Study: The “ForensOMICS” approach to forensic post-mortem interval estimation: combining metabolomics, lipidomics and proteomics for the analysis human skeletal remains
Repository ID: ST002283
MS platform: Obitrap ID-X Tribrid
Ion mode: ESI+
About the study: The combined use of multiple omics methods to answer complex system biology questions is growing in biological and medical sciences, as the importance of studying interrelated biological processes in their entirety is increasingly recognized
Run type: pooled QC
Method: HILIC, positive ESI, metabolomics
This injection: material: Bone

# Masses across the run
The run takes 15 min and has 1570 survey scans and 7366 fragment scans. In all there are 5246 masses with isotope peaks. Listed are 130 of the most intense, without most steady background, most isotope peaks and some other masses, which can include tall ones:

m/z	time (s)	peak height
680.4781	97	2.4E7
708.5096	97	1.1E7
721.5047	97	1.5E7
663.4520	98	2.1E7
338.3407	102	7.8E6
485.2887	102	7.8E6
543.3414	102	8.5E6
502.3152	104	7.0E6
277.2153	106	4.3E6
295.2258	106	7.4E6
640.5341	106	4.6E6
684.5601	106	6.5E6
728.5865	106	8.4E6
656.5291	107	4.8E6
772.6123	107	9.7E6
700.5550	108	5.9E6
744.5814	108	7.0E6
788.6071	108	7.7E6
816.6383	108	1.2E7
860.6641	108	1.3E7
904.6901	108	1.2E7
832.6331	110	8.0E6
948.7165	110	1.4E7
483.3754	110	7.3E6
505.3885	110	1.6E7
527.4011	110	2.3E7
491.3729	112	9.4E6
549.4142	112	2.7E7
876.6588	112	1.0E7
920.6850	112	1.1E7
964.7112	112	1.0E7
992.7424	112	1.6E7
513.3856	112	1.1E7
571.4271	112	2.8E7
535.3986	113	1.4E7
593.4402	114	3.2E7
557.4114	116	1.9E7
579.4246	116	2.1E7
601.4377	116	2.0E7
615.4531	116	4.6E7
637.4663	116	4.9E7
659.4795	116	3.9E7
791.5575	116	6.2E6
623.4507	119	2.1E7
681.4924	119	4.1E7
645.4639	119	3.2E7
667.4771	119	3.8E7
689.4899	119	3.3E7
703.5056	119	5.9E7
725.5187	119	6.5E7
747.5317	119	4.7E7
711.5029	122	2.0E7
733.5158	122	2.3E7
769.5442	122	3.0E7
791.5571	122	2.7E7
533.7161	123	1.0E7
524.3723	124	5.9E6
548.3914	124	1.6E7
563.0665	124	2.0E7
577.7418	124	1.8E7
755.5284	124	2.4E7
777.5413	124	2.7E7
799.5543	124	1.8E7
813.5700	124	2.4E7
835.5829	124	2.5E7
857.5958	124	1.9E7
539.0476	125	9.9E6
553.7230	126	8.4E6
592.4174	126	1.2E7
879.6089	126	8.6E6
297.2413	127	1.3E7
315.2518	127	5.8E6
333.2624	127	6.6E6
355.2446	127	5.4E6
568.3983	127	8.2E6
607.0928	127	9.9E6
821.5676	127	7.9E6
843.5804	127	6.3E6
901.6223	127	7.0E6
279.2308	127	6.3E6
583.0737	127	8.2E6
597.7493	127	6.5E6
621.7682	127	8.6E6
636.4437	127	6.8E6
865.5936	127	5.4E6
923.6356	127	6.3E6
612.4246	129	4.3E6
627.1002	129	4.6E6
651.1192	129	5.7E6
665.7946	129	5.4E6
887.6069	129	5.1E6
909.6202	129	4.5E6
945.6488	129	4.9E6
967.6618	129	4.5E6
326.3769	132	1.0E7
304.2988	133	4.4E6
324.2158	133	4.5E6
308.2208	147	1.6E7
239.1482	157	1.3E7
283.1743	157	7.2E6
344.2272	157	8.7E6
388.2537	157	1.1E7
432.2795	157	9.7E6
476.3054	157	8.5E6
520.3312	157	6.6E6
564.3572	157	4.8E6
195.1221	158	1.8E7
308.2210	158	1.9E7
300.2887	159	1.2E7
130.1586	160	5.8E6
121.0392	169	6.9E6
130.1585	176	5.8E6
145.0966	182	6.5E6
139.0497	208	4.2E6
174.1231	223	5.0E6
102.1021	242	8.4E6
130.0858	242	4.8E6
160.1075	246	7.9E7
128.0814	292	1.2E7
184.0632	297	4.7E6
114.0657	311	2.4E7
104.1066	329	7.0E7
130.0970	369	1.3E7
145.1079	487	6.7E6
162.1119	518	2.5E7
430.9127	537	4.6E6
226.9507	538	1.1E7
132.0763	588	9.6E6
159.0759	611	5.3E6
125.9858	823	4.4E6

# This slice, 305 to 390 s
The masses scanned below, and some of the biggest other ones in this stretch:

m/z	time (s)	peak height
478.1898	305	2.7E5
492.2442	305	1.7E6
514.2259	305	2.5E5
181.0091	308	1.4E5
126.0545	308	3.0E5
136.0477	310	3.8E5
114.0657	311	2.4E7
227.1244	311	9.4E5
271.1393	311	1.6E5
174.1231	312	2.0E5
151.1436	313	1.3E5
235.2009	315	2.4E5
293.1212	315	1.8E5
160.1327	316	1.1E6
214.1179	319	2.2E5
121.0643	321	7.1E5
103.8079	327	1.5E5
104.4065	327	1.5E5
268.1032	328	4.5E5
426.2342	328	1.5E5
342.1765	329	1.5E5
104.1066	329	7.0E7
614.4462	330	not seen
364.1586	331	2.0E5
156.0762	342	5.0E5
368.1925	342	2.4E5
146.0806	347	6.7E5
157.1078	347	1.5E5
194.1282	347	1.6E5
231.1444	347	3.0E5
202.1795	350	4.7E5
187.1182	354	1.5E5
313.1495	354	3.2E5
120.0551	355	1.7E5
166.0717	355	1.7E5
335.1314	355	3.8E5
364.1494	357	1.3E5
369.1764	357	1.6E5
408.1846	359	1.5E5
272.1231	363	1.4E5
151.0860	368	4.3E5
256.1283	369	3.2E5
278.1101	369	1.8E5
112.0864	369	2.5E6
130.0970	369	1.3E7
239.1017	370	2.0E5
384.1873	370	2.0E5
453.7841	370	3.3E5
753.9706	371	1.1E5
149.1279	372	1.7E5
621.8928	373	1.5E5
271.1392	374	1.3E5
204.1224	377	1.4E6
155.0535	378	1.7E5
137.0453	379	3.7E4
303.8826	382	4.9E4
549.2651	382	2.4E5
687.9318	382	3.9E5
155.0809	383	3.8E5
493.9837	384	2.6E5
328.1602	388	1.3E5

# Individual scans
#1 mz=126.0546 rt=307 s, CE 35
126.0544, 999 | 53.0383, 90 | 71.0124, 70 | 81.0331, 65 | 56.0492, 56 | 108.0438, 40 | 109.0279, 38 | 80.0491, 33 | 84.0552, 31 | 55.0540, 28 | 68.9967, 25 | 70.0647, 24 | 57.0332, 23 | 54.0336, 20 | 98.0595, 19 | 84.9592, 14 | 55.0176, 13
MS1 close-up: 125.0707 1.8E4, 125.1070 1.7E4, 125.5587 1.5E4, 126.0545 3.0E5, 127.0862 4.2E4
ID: Likely formula C6H7NO2 ([M+H]+, ion C6H8NO2+).
Structure candidates for C6H7NO2 [M+H]+, most likely first: 6% 2-methyl-4H-1,4-oxazepin-5-one, CC1=CNC(=O)C=CO1; 4% Cc1occc(=O)c1N (in silico); 3% Cc1c(N)occc1=O (in silico); 87% not listed
Peak assignments: 53.0383 C4H5+ loss of C2H3NO2; 54.0336 C3H4N+ loss of C3H4O2; 55.0176 C3H3O+ loss of C3H5NO; 55.0540 C4H7+ loss of C2HNO2; 56.0492 C3H6N+ loss of C3H2O2; 57.0332 C3H5O+ loss of C3H3NO; 68.9967 C3HO2+ loss of C3H7N; 70.0647 C4H8N+ loss of C2O2; 71.0124 C3H3O2+ loss of C3H5N; 80.0491 C5H6N+ loss of CH2O2; 81.0331 C5H5O+ loss of CH3NO; 98.0595 C5H8NO+ loss of CO; 108.0438 C6H6NO+ loss of H2O; 109.0279 C6H5O2+ loss of NH3; 126.0544 C6H8NO2+ precursor

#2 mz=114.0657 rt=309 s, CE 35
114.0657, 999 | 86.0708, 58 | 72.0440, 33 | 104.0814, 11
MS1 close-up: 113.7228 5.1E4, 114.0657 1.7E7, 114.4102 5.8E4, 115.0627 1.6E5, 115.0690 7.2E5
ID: Composition C4H8N3O+; not identified further. Possibly formed in the source.
Peak assignments: 72.0440 C3H6NO+ loss of CH2N2; 86.0708 C3H8N3+ loss of CO; 114.0657 C4H8N3O+ precursor

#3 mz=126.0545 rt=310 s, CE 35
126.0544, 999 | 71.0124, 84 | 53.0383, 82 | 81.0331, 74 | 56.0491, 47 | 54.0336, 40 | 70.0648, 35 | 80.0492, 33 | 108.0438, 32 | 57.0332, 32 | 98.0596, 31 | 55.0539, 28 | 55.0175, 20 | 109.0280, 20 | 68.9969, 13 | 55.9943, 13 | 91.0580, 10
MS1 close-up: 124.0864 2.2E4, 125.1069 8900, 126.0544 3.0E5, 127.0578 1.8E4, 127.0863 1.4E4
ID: Likely formula C6H7NO2 ([M+H]+, ion C6H8NO2+).
Structure candidates for C6H7NO2 [M+H]+, most likely first: 6% 2-methyl-4H-1,4-oxazepin-5-one, CC1=CNC(=O)C=CO1; 4% Cc1occc(=O)c1N (in silico); 3% Cc1c(N)occc1=O (in silico); 87% not listed
Peak assignments: 53.0383 C4H5+ loss of C2H3NO2; 54.0336 C3H4N+ loss of C3H4O2; 55.0175 C3H3O+ loss of C3H5NO; 55.0539 C4H7+ loss of C2HNO2; 56.0491 C3H6N+ loss of C3H2O2; 57.0332 C3H5O+ loss of C3H3NO; 68.9969 C3HO2+ loss of C3H7N; 70.0648 C4H8N+ loss of C2O2; 71.0124 C3H3O2+ loss of C3H5N; 80.0492 C5H6N+ loss of CH2O2; 81.0331 C5H5O+ loss of CH3NO; 98.0596 C5H8NO+ loss of CO; 108.0438 C6H6NO+ loss of H2O; 109.0280 C6H5O2+ loss of NH3; 126.0544 C6H8NO2+ precursor

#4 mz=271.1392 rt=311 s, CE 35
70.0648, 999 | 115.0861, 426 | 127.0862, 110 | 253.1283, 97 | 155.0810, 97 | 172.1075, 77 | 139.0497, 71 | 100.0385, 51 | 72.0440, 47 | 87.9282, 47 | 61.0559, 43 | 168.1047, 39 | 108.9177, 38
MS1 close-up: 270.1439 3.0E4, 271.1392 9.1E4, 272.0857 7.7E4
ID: Likely formula C11H18N4O4 ([M+H]+, ion C11H19N4O4+).
Structure candidates for C11H18N4O4 [M+H]+, most likely first: 19% CC(=O)NCC(=O)NCC(=O)N1CCCC1C(N)=O (in silico); 81% not listed
Peak assignments: 70.0648 C4H8N+; 72.0440 C3H6NO+; 100.0385 C4H6NO2+; 115.0861 C5H11N2O+; 127.0862 C6H11N2O+; 139.0497 C6H7N2O2+; 155.0810 C7H11N2O2+; 172.1075 C7H14N3O2+ loss of C4H5NO2; 253.1283 C11H17N4O3+ loss of H2O

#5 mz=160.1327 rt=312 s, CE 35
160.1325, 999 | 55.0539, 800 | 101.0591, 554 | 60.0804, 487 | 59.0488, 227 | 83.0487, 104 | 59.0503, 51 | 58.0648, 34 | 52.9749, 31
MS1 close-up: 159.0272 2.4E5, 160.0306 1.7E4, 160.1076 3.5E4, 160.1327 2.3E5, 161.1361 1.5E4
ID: Composition C8H18NO2+; not identified further. Possibly formed in the source.
Peak assignments: 55.0539 C4H7+; 58.0648 C3H8N+; 59.0488 C3H7O+; 60.0804 C3H10N+; 83.0487 C5H7O+; 101.0591 C5H9O2+ loss of C3H9N; 160.1325 C8H18NO2+ precursor

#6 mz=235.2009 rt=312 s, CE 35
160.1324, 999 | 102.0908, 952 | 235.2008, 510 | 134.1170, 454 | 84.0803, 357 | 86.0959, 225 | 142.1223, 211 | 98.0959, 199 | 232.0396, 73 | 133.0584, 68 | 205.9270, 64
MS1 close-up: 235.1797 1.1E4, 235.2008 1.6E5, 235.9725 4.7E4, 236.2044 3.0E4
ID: Composition C11H27N2O3+; not identified further.
Peak assignments: 84.0803 C5H10N+; 86.0959 C5H12N+; 98.0959 C6H12N+; 102.0908 C5H12NO+; 134.1170 C6H16NO2+; 142.1223 C8H16NO+; 160.1324 C8H18NO2+ loss of C3H9NO; 235.2008 C11H27N2O3+ precursor

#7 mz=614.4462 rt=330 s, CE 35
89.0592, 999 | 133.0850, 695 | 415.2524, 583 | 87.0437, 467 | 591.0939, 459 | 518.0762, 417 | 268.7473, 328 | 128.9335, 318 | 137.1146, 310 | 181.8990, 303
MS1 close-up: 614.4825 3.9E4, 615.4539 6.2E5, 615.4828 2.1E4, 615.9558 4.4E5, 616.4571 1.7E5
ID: Best ion formula, uncertain: C30H64NO11+. The call may need more than this one scan.
Structure candidates for C30H60O11 [M+NH4]+, most likely first: 38% CCCCCCCCCCCCOCCOCCOCCOCCOCCOCCOCCOCCOCC(=O)O; 62% not listed
Peak assignments: 87.0437 C4H7O2+; 89.0592 C4H9O2+; 133.0850 C6H13O3+; 415.2524 C18H39O10+

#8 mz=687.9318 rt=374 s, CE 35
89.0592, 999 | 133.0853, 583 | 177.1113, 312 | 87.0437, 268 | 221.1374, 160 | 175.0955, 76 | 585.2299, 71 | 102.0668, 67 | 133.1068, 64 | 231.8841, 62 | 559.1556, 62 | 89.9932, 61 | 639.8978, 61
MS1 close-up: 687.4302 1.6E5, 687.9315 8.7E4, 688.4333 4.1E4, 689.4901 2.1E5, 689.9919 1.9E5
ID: Unassigned. The spectrum may be mixed.

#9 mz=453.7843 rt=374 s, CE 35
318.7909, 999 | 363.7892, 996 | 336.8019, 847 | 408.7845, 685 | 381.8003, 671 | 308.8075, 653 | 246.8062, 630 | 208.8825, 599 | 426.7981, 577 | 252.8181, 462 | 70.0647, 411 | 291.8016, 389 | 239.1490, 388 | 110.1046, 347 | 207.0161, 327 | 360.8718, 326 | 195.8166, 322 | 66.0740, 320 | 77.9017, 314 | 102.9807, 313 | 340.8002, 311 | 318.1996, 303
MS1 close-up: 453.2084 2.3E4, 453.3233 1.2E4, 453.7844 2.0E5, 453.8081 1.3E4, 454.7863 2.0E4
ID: Likely inorganic or metal-containing ion.

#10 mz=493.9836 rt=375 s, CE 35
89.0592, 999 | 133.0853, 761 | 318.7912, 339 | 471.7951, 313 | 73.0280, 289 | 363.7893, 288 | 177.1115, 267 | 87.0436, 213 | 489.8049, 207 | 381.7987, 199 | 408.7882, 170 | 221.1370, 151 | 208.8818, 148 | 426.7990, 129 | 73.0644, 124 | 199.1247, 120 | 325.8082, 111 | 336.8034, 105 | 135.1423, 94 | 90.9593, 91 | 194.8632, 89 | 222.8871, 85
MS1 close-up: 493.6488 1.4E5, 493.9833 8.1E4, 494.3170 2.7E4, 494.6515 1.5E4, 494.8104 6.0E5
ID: No annotation. The spectrum may be mixed.

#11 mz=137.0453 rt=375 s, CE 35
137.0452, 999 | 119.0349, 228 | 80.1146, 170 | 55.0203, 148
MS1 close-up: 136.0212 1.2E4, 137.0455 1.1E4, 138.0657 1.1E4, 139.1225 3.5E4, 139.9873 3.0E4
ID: Likely formula C5H4N4O ([M+H]+, ion C5H5N4O+).

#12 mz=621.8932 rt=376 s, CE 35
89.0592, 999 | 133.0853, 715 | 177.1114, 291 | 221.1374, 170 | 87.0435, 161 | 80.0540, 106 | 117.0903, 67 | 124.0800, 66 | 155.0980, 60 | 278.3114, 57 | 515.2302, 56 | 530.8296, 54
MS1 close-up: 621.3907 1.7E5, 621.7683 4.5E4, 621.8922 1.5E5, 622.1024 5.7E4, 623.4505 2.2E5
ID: No annotation. The spectrum may be mixed.

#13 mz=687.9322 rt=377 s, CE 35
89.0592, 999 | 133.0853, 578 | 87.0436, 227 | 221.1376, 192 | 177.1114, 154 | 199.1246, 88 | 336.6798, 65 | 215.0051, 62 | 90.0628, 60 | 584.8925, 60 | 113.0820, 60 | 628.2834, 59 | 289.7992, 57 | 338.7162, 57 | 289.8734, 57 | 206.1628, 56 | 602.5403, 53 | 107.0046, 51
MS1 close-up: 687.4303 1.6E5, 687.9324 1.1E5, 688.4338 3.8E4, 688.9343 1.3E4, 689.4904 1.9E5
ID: Likely multiply charged ion. Another ion of the same compound would help confirm this. The spectrum may be mixed.

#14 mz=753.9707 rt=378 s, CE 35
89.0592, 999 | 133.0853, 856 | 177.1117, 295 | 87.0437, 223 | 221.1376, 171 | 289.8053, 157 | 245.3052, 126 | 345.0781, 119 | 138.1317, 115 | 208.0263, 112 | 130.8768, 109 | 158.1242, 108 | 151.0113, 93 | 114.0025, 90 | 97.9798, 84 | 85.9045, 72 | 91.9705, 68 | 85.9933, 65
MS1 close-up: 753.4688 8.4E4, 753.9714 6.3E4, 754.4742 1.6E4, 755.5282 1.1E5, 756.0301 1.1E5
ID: Unassigned. The spectrum may be mixed.

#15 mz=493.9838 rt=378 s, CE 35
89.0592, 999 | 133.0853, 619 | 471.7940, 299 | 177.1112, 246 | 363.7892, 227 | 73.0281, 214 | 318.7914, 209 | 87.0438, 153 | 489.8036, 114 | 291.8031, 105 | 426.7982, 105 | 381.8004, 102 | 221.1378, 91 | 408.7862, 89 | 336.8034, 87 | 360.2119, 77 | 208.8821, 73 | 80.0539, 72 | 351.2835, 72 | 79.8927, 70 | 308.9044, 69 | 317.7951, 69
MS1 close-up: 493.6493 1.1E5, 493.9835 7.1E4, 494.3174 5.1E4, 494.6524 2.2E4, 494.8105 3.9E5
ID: No annotation. The spectrum may be mixed.

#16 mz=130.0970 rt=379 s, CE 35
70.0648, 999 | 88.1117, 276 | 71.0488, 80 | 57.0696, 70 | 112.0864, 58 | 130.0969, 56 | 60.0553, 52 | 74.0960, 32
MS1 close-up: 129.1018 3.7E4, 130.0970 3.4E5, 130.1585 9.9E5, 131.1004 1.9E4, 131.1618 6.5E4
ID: Likely formula C5H11N3O ([M+H]+, ion C5H12N3O+). The spectrum may be mixed.
Structure candidates for C5H11N3O [M+H]+, most likely first: 30% 4-guanidinobutanal, N=C(N)NCCCC=O; 15% 2-hydroxypyrrolidine-1-carboximidamide, N=C(N)N1CCCC1O; 55% not listed
Peak assignments: 57.0696 C4H9+ loss of CH3N3O; 70.0648 C4H8N+ loss of CH4N2O; 71.0488 C4H7O+ loss of CH5N3; 112.0864 C5H10N3+ loss of H2O; 130.0969 C5H12N3O+ precursor

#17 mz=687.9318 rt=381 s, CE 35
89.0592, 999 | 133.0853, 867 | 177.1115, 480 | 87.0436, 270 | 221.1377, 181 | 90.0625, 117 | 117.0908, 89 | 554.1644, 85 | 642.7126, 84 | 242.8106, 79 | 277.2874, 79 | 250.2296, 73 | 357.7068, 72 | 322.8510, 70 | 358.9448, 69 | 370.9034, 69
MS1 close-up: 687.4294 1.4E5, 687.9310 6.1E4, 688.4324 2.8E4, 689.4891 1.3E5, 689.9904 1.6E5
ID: Likely multiply charged ion. Another ion of the same compound would help confirm this. The spectrum may be mixed.

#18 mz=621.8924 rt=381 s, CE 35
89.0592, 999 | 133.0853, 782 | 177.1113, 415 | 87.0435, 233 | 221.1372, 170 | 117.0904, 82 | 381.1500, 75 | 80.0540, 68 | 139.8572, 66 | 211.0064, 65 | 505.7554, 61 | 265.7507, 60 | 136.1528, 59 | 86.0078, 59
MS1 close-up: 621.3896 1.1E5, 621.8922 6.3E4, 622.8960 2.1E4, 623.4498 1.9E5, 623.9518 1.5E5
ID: Unknown. The spectrum may be mixed.

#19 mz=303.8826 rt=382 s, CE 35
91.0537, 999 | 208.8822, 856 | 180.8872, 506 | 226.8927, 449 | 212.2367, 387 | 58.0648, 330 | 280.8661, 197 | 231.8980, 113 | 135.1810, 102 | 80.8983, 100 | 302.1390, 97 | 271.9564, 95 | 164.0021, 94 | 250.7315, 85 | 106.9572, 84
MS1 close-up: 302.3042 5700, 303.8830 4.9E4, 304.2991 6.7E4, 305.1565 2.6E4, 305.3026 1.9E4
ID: Likely inorganic or metal-containing ion. This scan alone may not settle the call. The spectrum may be mixed.

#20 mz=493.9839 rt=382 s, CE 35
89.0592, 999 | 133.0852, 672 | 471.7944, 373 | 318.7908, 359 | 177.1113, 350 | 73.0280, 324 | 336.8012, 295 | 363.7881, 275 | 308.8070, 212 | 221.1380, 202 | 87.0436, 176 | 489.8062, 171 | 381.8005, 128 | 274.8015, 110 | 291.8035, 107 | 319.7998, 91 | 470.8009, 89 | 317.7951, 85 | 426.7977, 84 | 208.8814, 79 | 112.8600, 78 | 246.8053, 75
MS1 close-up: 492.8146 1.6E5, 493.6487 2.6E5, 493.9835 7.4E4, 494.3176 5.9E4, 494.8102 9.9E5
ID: Unknown. The spectrum may be mixed.

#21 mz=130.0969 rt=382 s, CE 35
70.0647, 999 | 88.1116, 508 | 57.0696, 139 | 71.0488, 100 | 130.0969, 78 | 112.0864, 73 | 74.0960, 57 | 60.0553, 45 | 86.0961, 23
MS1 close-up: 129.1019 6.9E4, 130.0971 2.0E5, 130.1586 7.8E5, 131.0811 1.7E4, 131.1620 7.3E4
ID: Likely formula C5H11N3O ([M+H]+, ion C5H12N3O+). The spectrum may be mixed.
Structure candidates for C5H11N3O [M+H]+, most likely first: 30% 4-guanidinobutanal, N=C(N)NCCCC=O; 15% 2-hydroxypyrrolidine-1-carboximidamide, N=C(N)N1CCCC1O; 55% not listed
Peak assignments: 57.0696 C4H9+ loss of CH3N3O; 70.0647 C4H8N+ loss of CH4N2O; 71.0488 C4H7O+ loss of CH5N3; 74.0960 C4H12N+ loss of CN2O; 112.0864 C5H10N3+ loss of H2O; 130.0969 C5H12N3O+ precursor

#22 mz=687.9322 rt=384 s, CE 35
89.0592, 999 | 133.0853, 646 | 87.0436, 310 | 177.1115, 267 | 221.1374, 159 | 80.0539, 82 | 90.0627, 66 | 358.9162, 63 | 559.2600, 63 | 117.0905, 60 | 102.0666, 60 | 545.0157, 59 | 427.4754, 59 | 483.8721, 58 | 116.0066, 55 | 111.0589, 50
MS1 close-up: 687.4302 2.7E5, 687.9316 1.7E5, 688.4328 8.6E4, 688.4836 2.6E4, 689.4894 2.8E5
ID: Likely multiply charged ion. Another ion of the same compound would help confirm this. The spectrum may be mixed.

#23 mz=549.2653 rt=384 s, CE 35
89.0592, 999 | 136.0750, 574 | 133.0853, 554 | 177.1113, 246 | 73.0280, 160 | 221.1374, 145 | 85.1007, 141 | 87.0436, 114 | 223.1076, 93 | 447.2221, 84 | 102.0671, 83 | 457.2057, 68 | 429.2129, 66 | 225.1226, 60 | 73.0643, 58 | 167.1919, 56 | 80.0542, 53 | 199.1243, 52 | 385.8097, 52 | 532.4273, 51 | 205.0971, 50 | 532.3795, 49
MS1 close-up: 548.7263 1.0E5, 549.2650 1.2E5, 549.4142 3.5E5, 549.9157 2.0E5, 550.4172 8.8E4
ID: Best ion formula, uncertain: C25H37N6O8+. The spectrum may be mixed.
Peak assignments: 73.0280 C3H5O2+; 73.0643 C4H9O+; 85.1007 C6H13+; 87.0436 C4H7O2+; 89.0592 C4H9O2+; 133.0853 C6H13O3+; 136.0750 C8H10NO+; 177.1113 C8H17O4+; 221.1374 C10H21O5+; 225.1226 C11H17N2O3+; 447.2221 C22H31N4O6+; 457.2057 C23H29N4O6+ loss of C2H8N2O2

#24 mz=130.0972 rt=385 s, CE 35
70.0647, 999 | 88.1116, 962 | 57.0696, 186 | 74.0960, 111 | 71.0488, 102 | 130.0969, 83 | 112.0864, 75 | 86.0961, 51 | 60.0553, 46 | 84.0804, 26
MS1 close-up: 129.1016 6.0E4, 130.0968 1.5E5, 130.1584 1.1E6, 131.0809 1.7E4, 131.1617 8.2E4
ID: Likely formula C5H11N3O ([M+H]+, ion C5H12N3O+). The spectrum may be mixed.
Structure candidates for C5H11N3O [M+H]+, most likely first: 18% 4-guanidinobutanal, N=C(N)NCCCC=O; 13% 2-hydroxypyrrolidine-1-carboximidamide, N=C(N)N1CCCC1O; 69% not listed
Peak assignments: 57.0696 C4H9+ loss of CH3N3O; 70.0647 C4H8N+ loss of CH4N2O; 71.0488 C4H7O+ loss of CH5N3; 74.0960 C4H12N+ loss of CN2O; 112.0864 C5H10N3+ loss of H2O; 130.0969 C5H12N3O+ precursor

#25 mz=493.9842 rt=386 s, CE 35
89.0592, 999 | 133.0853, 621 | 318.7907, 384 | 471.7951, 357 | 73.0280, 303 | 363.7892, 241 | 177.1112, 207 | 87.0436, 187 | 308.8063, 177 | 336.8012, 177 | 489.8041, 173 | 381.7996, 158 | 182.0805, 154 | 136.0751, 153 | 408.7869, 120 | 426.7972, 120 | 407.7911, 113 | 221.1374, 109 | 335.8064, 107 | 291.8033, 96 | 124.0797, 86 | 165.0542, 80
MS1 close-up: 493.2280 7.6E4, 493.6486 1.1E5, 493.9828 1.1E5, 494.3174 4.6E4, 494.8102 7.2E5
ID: Not annotated. The spectrum may be mixed.

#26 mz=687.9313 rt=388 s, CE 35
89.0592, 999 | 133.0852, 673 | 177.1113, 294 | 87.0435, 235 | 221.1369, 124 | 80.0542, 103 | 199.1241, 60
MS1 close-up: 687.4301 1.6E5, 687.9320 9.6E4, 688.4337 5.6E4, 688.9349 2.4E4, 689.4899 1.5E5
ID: Unknown. The spectrum may be mixed.

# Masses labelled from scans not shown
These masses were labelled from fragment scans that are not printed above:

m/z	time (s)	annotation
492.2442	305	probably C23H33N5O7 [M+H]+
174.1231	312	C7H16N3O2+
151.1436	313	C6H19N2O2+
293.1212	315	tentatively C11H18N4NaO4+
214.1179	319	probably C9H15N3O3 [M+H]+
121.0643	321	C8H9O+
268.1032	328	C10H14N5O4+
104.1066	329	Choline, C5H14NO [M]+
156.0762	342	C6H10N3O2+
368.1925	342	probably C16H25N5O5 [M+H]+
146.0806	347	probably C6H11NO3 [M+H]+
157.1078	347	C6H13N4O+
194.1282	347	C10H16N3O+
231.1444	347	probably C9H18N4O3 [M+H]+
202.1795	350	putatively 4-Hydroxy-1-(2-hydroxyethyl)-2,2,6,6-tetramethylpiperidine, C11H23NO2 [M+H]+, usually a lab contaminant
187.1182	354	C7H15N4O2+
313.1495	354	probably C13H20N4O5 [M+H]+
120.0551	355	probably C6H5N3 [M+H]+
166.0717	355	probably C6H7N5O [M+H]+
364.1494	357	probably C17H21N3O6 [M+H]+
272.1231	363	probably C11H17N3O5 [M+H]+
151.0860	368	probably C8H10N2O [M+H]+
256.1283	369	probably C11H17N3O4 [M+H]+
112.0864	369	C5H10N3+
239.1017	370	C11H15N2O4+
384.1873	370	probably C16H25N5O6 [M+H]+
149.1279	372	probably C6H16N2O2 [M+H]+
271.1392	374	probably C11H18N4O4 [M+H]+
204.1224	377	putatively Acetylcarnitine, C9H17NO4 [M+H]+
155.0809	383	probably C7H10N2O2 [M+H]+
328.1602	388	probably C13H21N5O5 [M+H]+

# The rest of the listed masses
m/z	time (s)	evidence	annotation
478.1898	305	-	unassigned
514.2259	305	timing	probably [M+Na]+ of the molecule that gives 492.2442 (C23H33N5O7)
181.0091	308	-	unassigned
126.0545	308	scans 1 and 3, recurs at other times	probably C6H7NO2 [M+H]+ (perhaps background, or a peak's tail)
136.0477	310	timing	probably [M+Na]+ of the molecule that gives 114.0657 (C4H7N3O)
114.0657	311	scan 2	C4H8N3O+, which with 136.0477 and 227.1244 fits [M+H]+ of C4H7N3O
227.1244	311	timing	probably [2M+H]+ of the molecule that gives 114.0657 (C4H7N3O)
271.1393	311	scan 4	probably C11H18N4O4 [M+H]+
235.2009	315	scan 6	C11H27N2O3+
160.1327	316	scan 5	C8H18NO2+
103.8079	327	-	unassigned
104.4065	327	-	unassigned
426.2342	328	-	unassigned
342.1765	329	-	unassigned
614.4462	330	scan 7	tentatively C30H64NO11+ (not in the survey scan, so doubtful)
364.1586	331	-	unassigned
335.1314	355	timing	probably [M+Na]+ of the molecule that gives 313.1495 (C13H20N4O5)
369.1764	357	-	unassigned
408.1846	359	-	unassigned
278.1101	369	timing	probably [M+Na]+ of the molecule that gives 256.1283 (C11H17N3O4)
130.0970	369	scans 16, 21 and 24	probably C5H11N3O [M+H]+ (the spectrum may be mixed)
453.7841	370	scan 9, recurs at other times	probably an inorganic or metal-containing ion (perhaps background, or a peak's tail)
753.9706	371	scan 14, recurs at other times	unassigned (perhaps background, or a peak's tail)
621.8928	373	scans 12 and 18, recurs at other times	unassigned (perhaps background, or a peak's tail)
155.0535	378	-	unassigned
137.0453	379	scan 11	probably C5H4N4O [M+H]+
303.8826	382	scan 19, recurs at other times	probably an inorganic or metal-containing ion (perhaps background, or a peak's tail)
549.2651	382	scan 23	tentatively C25H37N6O8+ (the spectrum may be mixed)
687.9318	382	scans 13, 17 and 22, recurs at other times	probably a multiply charged ion (perhaps background, or a peak's tail)
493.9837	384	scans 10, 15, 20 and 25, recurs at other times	unassigned (perhaps background, or a peak's tail)

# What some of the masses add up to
- At 305 s, 2 masses probably come from one molecule, C23H33N5O7: 492.2442 [M+H]+ and 514.2259 [M+Na]+.
- At 311 s, 3 masses probably come from one molecule, C4H7N3O: 114.0657 [M+H]+, 136.0477 [M+Na]+ and 227.1244 [2M+H]+.
- At 354 s, 2 masses probably come from one molecule, C13H20N4O5: 313.1495 [M+H]+ and 335.1314 [M+Na]+.
- At 369 s, 2 masses probably come from one molecule, C11H17N3O4: 256.1283 [M+H]+ and 278.1101 [M+Na]+.